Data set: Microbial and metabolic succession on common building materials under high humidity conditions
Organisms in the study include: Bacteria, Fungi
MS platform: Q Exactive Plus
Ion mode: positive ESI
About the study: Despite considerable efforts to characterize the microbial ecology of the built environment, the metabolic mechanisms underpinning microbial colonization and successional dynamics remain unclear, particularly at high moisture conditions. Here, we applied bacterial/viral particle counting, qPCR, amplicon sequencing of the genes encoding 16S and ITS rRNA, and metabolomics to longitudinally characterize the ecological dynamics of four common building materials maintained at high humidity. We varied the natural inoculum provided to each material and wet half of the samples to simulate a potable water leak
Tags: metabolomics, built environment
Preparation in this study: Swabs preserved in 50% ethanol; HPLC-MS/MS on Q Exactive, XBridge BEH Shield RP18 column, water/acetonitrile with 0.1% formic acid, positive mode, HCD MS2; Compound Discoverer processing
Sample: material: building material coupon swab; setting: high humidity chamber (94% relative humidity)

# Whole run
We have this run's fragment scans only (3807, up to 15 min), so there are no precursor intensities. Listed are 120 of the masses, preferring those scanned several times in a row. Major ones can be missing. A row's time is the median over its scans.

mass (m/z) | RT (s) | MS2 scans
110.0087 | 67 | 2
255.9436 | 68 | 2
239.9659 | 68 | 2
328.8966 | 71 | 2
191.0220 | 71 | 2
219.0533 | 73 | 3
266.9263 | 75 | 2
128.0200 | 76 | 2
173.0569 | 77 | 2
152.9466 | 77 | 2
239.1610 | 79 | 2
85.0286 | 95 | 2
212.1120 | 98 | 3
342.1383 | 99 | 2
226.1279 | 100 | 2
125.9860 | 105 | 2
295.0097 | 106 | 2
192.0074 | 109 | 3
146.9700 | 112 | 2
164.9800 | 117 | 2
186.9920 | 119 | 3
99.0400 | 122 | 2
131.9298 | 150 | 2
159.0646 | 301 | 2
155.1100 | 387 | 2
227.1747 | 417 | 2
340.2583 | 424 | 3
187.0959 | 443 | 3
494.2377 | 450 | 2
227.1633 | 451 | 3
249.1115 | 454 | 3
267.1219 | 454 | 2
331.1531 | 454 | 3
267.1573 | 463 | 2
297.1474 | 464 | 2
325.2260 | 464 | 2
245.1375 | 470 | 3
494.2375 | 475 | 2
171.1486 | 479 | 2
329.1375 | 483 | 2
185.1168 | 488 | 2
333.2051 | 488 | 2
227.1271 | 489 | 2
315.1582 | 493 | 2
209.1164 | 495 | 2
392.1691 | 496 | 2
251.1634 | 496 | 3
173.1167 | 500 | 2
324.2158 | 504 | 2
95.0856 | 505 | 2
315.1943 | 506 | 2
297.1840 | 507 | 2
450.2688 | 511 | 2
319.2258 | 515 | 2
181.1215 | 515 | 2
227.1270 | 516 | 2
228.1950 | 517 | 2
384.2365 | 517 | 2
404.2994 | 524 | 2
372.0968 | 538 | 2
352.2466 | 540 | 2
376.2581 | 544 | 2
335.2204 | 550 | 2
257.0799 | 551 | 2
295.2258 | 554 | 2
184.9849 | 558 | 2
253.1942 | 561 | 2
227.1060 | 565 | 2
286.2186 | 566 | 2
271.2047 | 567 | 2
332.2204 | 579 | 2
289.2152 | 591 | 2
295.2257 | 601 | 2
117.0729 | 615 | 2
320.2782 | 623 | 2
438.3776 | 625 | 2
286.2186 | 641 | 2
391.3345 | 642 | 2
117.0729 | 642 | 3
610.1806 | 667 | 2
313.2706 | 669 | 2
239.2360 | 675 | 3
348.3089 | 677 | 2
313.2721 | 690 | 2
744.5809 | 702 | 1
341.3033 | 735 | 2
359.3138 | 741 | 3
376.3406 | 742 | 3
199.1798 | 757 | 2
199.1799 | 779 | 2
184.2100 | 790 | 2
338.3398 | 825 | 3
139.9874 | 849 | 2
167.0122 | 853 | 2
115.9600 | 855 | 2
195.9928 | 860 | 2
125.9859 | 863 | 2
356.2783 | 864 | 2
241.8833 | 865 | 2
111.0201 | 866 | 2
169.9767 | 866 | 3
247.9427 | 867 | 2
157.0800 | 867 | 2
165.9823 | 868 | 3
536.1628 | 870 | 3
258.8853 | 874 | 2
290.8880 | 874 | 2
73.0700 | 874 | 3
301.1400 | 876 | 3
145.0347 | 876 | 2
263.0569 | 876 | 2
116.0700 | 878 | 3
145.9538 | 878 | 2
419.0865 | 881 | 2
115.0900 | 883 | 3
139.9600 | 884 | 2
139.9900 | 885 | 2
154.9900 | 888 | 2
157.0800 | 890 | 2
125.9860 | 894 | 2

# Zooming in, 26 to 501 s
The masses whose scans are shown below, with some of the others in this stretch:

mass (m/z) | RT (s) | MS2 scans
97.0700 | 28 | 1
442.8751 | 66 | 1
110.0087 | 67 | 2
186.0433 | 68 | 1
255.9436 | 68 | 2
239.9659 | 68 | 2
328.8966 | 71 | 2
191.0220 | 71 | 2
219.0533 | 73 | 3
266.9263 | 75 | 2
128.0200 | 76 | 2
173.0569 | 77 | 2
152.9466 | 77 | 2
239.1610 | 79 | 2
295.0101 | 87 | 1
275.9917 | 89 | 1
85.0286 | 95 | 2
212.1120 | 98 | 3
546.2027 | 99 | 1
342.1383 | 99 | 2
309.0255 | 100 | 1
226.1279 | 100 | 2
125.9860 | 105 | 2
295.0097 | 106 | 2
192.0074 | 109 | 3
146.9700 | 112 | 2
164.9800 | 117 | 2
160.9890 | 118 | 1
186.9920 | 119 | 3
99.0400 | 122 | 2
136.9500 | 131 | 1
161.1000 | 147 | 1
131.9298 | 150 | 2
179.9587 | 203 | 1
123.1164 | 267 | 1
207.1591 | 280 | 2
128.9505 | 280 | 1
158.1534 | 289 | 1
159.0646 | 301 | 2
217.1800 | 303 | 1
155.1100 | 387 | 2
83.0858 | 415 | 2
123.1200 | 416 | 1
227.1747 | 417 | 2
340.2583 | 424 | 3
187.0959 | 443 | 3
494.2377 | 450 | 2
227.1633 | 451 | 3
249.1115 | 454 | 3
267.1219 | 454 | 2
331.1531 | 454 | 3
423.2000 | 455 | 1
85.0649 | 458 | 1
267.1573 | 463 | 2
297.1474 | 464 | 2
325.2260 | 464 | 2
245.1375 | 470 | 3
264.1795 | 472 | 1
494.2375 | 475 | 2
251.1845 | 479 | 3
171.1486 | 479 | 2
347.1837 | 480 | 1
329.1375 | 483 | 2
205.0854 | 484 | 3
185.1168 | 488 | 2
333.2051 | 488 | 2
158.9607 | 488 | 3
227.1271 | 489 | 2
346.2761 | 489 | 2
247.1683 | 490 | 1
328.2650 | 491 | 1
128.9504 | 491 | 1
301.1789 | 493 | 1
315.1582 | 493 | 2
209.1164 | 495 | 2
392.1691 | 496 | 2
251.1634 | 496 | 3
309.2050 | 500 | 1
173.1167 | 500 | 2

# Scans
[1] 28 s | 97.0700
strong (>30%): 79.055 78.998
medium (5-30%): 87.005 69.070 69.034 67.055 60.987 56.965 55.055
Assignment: No annotation.

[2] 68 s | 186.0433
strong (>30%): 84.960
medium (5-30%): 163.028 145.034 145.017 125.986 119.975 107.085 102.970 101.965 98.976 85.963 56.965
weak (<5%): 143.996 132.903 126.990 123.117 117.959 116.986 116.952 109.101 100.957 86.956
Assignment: Reads as calcium adduct ion (CaC6H12NO3+). Estimated probability 0.56.

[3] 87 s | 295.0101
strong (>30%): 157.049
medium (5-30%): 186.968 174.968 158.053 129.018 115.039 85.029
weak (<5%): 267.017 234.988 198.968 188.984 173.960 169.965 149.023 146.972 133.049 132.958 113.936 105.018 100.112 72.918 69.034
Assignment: Low-mass fragments fit 115.039 C5H7O3+, 85.029 C4H5O2+.

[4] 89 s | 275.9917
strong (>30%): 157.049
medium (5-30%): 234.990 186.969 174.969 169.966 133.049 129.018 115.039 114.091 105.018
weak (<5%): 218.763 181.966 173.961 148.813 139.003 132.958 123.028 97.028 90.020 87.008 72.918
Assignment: Low-mass fragments fit 105.018 C3H5O4+.

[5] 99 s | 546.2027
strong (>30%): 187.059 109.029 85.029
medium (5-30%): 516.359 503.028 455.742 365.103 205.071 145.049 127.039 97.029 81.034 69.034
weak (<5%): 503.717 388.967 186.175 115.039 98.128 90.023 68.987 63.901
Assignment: Likely formula C20H32O16 ([M+NH4]+, ion C20H36NO16+). Estimated probability 0.89.
Peak assignments: 69.034: C4H5O+; 81.034: C5H5O+; 85.029: C4H5O2+; 97.029: C5H5O2+; 109.029: C6H5O2+; 115.039: C5H7O3+; 127.039: C6H7O3+; 145.049: C6H9O4+; 187.059: C8H11O5+; 205.071: C8H13O6+

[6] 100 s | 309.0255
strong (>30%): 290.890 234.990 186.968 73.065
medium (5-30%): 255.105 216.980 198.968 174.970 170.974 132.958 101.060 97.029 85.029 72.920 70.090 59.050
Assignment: Likely inorganic or metal-containing ion. Estimated probability 0.80.

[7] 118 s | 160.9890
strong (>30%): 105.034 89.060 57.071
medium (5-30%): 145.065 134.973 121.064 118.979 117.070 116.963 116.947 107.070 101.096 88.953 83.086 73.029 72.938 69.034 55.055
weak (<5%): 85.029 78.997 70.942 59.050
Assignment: Low-mass fragments fit 73.029 C3H5O2+, 69.034 C4H5O+.

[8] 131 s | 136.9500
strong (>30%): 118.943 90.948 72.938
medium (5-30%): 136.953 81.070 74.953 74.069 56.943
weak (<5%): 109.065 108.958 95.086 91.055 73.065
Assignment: Likely inorganic or metal-containing ion. Estimated probability 0.80.

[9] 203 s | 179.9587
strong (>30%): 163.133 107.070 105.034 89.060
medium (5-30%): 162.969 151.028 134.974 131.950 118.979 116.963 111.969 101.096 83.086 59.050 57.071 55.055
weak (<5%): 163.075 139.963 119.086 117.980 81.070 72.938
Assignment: Unassigned.

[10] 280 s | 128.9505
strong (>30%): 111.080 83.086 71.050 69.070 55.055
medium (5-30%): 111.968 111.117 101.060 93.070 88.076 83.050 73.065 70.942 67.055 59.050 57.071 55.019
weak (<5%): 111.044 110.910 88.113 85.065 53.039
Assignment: Unassigned.

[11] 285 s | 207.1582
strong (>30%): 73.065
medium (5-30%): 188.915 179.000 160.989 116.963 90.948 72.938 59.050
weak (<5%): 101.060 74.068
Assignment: Likely formula C10H22O4 ([M+H]+, ion C10H23O4+). Estimated probability 0.91. Likely class: Organooxygen compounds. A better scan would help confirm this.
Peak assignments: 59.050: C3H7O+; 73.065: C4H9O+
Structure candidates for C10H22O4 [M+H]+, most likely first: COCC(C)OCC(C)OCC(C)O 0.38; 2-[2-(2-methoxypropoxy)propoxy]propan-1-ol, COC(C)COC(C)COC(C)CO 0.07; 1-[2-(2-methoxypropoxy)propoxy]propan-2-ol, COC(C)COC(C)COCC(C)O 0.03; 1-[2-(1-methoxypropan-2-yloxy)propoxy]propan-2-ol, COCC(C)OC(C)COCC(C)O 0.03; 1-[1-(2-methoxypropoxy)propan-2-yloxy]propan-2-ol, COC(C)COCC(C)OCC(C)O 0.03; other 0.46

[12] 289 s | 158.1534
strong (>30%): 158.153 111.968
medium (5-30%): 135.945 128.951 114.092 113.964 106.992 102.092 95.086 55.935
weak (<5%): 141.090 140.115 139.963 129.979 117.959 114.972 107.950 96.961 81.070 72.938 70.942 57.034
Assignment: Tentative composition C9H20NO+.

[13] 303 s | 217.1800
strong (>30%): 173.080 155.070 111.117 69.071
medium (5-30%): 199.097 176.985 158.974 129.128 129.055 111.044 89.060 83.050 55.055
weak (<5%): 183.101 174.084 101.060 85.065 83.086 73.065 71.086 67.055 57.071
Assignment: Likely formula C12H24O3 ([M+H]+, ion C12H25O3+). Estimated probability 0.78.
Peak assignments: 55.055: C4H7+; 69.071: C5H9+; 83.050: C5H7O+; 83.086: C6H11+; 111.117: C8H15+; 129.128: C8H17O+ loss of C4H8O2
Structure candidates for C12H24O3 [M+H]+, most likely first: CC(C)C(=O)OCC(C)(C)C(O)C(C)C 0.27; (1-hydroxy-2,2,4-trimethylpentan-3-yl) 2-methylpropanoate, CC(C)C(=O)OC(C(C)C)C(C)(C)CO 0.05; 3-hydroxy-2,4,4-trimethylpentyl 2-methylpropanoate, CC(C)C(=O)OCC(C)C(O)C(C)(C)C 0.03; other 0.65

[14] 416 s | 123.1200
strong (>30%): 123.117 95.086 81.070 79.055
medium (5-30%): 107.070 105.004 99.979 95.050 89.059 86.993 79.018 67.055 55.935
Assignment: Unassigned.

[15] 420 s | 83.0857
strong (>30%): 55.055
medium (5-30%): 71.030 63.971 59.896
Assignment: Likely formula C6H12O ([M+H-H2O]+, ion C6H11+). A better scan would help confirm this. Estimated probability 0.84.
Peak assignments: 55.055: C4H7+ loss of C2H4
Structure candidates for C6H12O [M+H-H2O]+, most likely first: 2-HEXEN-1-OL, CCCC=CCO 0.19; Cyclohexanol, OC1CCCCC1 0.06; 1-hexen-3-ol, C=CC(O)CCC 0.05; other 0.70

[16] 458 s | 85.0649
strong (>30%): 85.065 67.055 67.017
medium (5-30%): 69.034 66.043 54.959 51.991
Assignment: Precursor loses H2O to 67.055. Low-mass fragments fit 69.034 C4H5O+, 67.055 C5H7+.

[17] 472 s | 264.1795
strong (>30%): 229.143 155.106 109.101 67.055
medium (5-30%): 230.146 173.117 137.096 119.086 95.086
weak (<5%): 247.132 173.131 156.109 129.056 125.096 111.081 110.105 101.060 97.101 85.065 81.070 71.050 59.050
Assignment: A weak lead: MG 9:1;O, C12H22O5, [M+NH4]+. Estimated probability 0.55.
Peak assignments: 67.055: C5H7+; 85.065: C5H9O+; 95.086: C7H11+; 97.101: C7H13+; 109.101: C8H13+; 119.086: C9H11+; 125.096: C8H13O+; 137.096: C9H13O+; 155.106: C9H15O2+; 173.117: C9H17O3+ loss of C3H9NO2; 229.143: C12H21O4+ loss of H2O + NH3

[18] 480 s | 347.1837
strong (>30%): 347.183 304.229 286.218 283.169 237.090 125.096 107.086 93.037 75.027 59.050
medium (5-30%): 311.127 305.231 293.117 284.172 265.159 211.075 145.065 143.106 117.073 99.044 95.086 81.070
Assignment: The ion is C20H27O5+.

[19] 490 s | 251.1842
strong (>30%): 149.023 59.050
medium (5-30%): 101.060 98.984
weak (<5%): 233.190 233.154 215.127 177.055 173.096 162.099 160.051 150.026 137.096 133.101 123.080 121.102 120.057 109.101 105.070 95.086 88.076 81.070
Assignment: Tentative composition C12H27O5+. This spectrum alone may not be enough to confirm it. Much of the strong signal is not assigned to this ion.

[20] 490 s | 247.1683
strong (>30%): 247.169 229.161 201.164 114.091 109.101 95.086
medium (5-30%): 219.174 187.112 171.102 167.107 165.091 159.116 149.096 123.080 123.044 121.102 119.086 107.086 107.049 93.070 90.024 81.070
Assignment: Likely formula C16H22O2 ([M+H]+, ion C16H23O2+). A better scan would help confirm this. Estimated probability 0.78.
Peak assignments: 81.070: C6H9+; 93.070: C7H9+; 95.086: C7H11+; 107.049: C7H7O+; 107.086: C8H11+; 109.101: C8H13+; 119.086: C9H11+; 121.102: C9H13+; 123.044: C7H7O2+; 123.080: C8H11O+; 149.096: C10H13O+ loss of C6H10O; 159.116: C12H15+ loss of C4H8O2; 165.091: C10H13O2+ loss of C6H10; 167.107: C10H15O2+ loss of C6H8; 187.112: C13H15O+ loss of C3H8O; 201.164: C15H21+ loss of CH2O2; 219.174: C15H23O+ loss of CO; 247.169: C16H23O2+ (precursor)
Structure candidates for C16H22O2 [M+H]+, most likely first: CC1CCCC2(C)CC3OC(=O)C4(CC4)C3C=C12 0.16; other 0.84

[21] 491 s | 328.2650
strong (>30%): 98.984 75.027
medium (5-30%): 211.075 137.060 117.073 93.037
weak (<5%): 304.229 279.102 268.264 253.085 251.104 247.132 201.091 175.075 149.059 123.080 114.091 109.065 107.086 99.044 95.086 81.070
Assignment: Tentative composition C19H38NOS+. Another ion of the same compound would help confirm this. Much of the strong signal is not assigned to this ion.

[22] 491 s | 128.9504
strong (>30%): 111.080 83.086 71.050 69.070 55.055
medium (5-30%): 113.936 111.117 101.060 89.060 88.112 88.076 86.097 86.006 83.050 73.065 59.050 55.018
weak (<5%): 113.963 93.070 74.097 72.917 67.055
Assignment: Unknown.

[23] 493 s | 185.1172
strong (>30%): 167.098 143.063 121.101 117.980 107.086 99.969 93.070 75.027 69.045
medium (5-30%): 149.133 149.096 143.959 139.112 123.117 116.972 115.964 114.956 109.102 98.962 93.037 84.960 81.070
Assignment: Likely formula C10H16O3 ([M+H]+, ion C10H17O3+). Much of the strong signal is not assigned to this ion.

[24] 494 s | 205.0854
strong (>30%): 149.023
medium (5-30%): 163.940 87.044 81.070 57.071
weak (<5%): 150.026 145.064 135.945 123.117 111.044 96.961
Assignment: [M+H-H2O]+ of C12H14O4; best candidate, uncertain: Monobutyl phthalate, CCCCOC(=O)c1ccccc1C(=O)O. Estimated probability 0.65.
Peak assignments: 57.071: C4H9+; 81.070: C6H9+; 87.044: C4H7O2+; 149.023: C8H5O3+ loss of C4H8
Structure candidates for C12H14O4 [M+H-H2O]+, most likely first: Monobutyl phthalate, CCCCOC(=O)c1ccccc1C(=O)O 0.65; other 0.35

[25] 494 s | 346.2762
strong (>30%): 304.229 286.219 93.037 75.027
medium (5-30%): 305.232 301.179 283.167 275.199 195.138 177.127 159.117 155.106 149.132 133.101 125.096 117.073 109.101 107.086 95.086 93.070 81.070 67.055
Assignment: Tentative composition C19H40NO2S+. Estimated probability 0.71.
Peak assignments: 67.055: C5H7+; 75.027: C3H7S+; 81.070: C6H9+; 93.037: C3H9OS+; 93.070: C7H9+; 95.086: C7H11+; 107.086: C8H11+; 109.101: C8H13+; 117.073: C6H13S+; 125.096: C8H13O+; 133.101: C10H13+; 149.132: C11H17+; 155.106: C9H15O2+; 159.117: C12H15+; 177.127: C12H17O+; 286.219: C16H32NOS+ loss of C3H8O; 304.229: C16H34NO2S+ loss of C3H6

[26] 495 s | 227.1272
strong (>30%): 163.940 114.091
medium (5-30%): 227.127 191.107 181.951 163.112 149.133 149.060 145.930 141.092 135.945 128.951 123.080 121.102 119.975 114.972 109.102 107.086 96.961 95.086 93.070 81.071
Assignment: Tentative composition C12H19O4+. Much of the strong signal is not assigned to this ion.

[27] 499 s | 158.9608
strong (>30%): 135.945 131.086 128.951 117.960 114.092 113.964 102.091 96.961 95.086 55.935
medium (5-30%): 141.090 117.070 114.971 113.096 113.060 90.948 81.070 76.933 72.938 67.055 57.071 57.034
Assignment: Reads as iron adduct ion (FeC3H5NO3+). Estimated probability 0.97.

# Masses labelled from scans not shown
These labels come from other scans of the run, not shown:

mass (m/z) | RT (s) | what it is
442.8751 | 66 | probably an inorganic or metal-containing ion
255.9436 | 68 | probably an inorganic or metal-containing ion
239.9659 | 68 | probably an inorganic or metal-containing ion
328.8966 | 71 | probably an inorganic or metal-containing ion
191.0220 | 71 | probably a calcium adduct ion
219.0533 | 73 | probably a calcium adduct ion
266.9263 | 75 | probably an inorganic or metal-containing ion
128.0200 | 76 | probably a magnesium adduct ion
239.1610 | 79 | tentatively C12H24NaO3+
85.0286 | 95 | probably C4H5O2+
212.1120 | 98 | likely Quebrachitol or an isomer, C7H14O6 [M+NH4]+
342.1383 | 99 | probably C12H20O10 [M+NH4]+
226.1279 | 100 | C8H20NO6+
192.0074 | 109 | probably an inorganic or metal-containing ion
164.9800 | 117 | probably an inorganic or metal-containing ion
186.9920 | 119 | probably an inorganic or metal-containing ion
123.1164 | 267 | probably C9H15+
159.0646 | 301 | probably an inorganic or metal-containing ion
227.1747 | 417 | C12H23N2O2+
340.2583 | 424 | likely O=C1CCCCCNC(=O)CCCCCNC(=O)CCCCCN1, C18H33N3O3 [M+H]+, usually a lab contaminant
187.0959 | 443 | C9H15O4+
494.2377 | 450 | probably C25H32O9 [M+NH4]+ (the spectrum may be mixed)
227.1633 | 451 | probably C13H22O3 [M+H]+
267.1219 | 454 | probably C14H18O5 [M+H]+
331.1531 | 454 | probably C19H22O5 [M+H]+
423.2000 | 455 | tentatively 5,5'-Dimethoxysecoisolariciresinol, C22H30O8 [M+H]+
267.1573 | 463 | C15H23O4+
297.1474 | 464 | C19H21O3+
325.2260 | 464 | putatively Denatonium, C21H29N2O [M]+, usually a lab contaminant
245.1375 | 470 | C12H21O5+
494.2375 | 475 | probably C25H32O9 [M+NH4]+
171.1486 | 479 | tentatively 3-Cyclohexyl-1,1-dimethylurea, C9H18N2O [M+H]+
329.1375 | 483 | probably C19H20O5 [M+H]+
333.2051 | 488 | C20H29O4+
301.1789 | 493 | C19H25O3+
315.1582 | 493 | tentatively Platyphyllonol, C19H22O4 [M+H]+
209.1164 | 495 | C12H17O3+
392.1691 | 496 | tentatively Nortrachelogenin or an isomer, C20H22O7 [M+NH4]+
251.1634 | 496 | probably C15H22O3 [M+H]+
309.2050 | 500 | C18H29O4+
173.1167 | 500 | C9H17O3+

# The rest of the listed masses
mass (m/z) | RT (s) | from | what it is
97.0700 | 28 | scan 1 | no label
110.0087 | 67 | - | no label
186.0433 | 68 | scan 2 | probably a calcium adduct ion
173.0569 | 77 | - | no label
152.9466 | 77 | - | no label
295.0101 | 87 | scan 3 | no label
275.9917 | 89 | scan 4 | no label
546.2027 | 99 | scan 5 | probably C20H32O16 [M+NH4]+
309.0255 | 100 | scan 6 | probably an inorganic or metal-containing ion
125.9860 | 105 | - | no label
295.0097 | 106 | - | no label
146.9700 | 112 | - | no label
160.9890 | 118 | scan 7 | no label
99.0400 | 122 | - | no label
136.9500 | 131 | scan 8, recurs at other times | probably an inorganic or metal-containing ion (perhaps background, or a peak's tail)
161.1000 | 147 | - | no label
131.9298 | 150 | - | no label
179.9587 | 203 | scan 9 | no label
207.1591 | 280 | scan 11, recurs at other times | probably C10H22O4 [M+H]+ (perhaps background, or a peak's tail)
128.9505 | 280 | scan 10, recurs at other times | no label (perhaps background, or a peak's tail)
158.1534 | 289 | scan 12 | tentatively C9H20NO+
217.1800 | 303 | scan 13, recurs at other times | probably C12H24O3 [M+H]+ (perhaps background, or a peak's tail)
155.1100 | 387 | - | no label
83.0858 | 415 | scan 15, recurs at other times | probably C6H12O [M+H-H2O]+ (perhaps background, or a peak's tail)
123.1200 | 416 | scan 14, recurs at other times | no label (perhaps background, or a peak's tail)
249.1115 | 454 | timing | probably [M+H-H2O]+ of the molecule that gives 267.1219 (C14H18O5)
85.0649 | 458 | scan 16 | no label
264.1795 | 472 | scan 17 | tentatively MG 9:1;O, C12H22O5 [M+NH4]+
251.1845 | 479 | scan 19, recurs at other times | tentatively C12H27O5+ (the spectrum may be mixed) (perhaps background, or a peak's tail)
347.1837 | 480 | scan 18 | probably C20H27O5+
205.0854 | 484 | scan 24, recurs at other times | tentatively Monobutyl phthalate, C12H14O4 [M+H-H2O]+, usually a lab contaminant (perhaps background, or a peak's tail)
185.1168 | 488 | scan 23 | probably C10H16O3 [M+H]+ (the spectrum may be mixed)
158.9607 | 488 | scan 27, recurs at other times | probably an iron adduct ion (perhaps background, or a peak's tail)
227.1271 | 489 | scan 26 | tentatively C12H19O4+ (the spectrum may be mixed)
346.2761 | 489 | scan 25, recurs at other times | tentatively C19H40NO2S+ (perhaps background, or a peak's tail)
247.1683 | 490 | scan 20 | probably C16H22O2 [M+H]+
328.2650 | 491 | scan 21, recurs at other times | tentatively C19H38NOS+ (the spectrum may be mixed) (perhaps background, or a peak's tail)
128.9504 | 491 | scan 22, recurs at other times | no label (perhaps background, or a peak's tail)

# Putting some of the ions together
- At 454 s, 2 masses probably come from one molecule, C14H18O5: 267.1219 [M+H]+ and 249.1115 [M+H-H2O]+.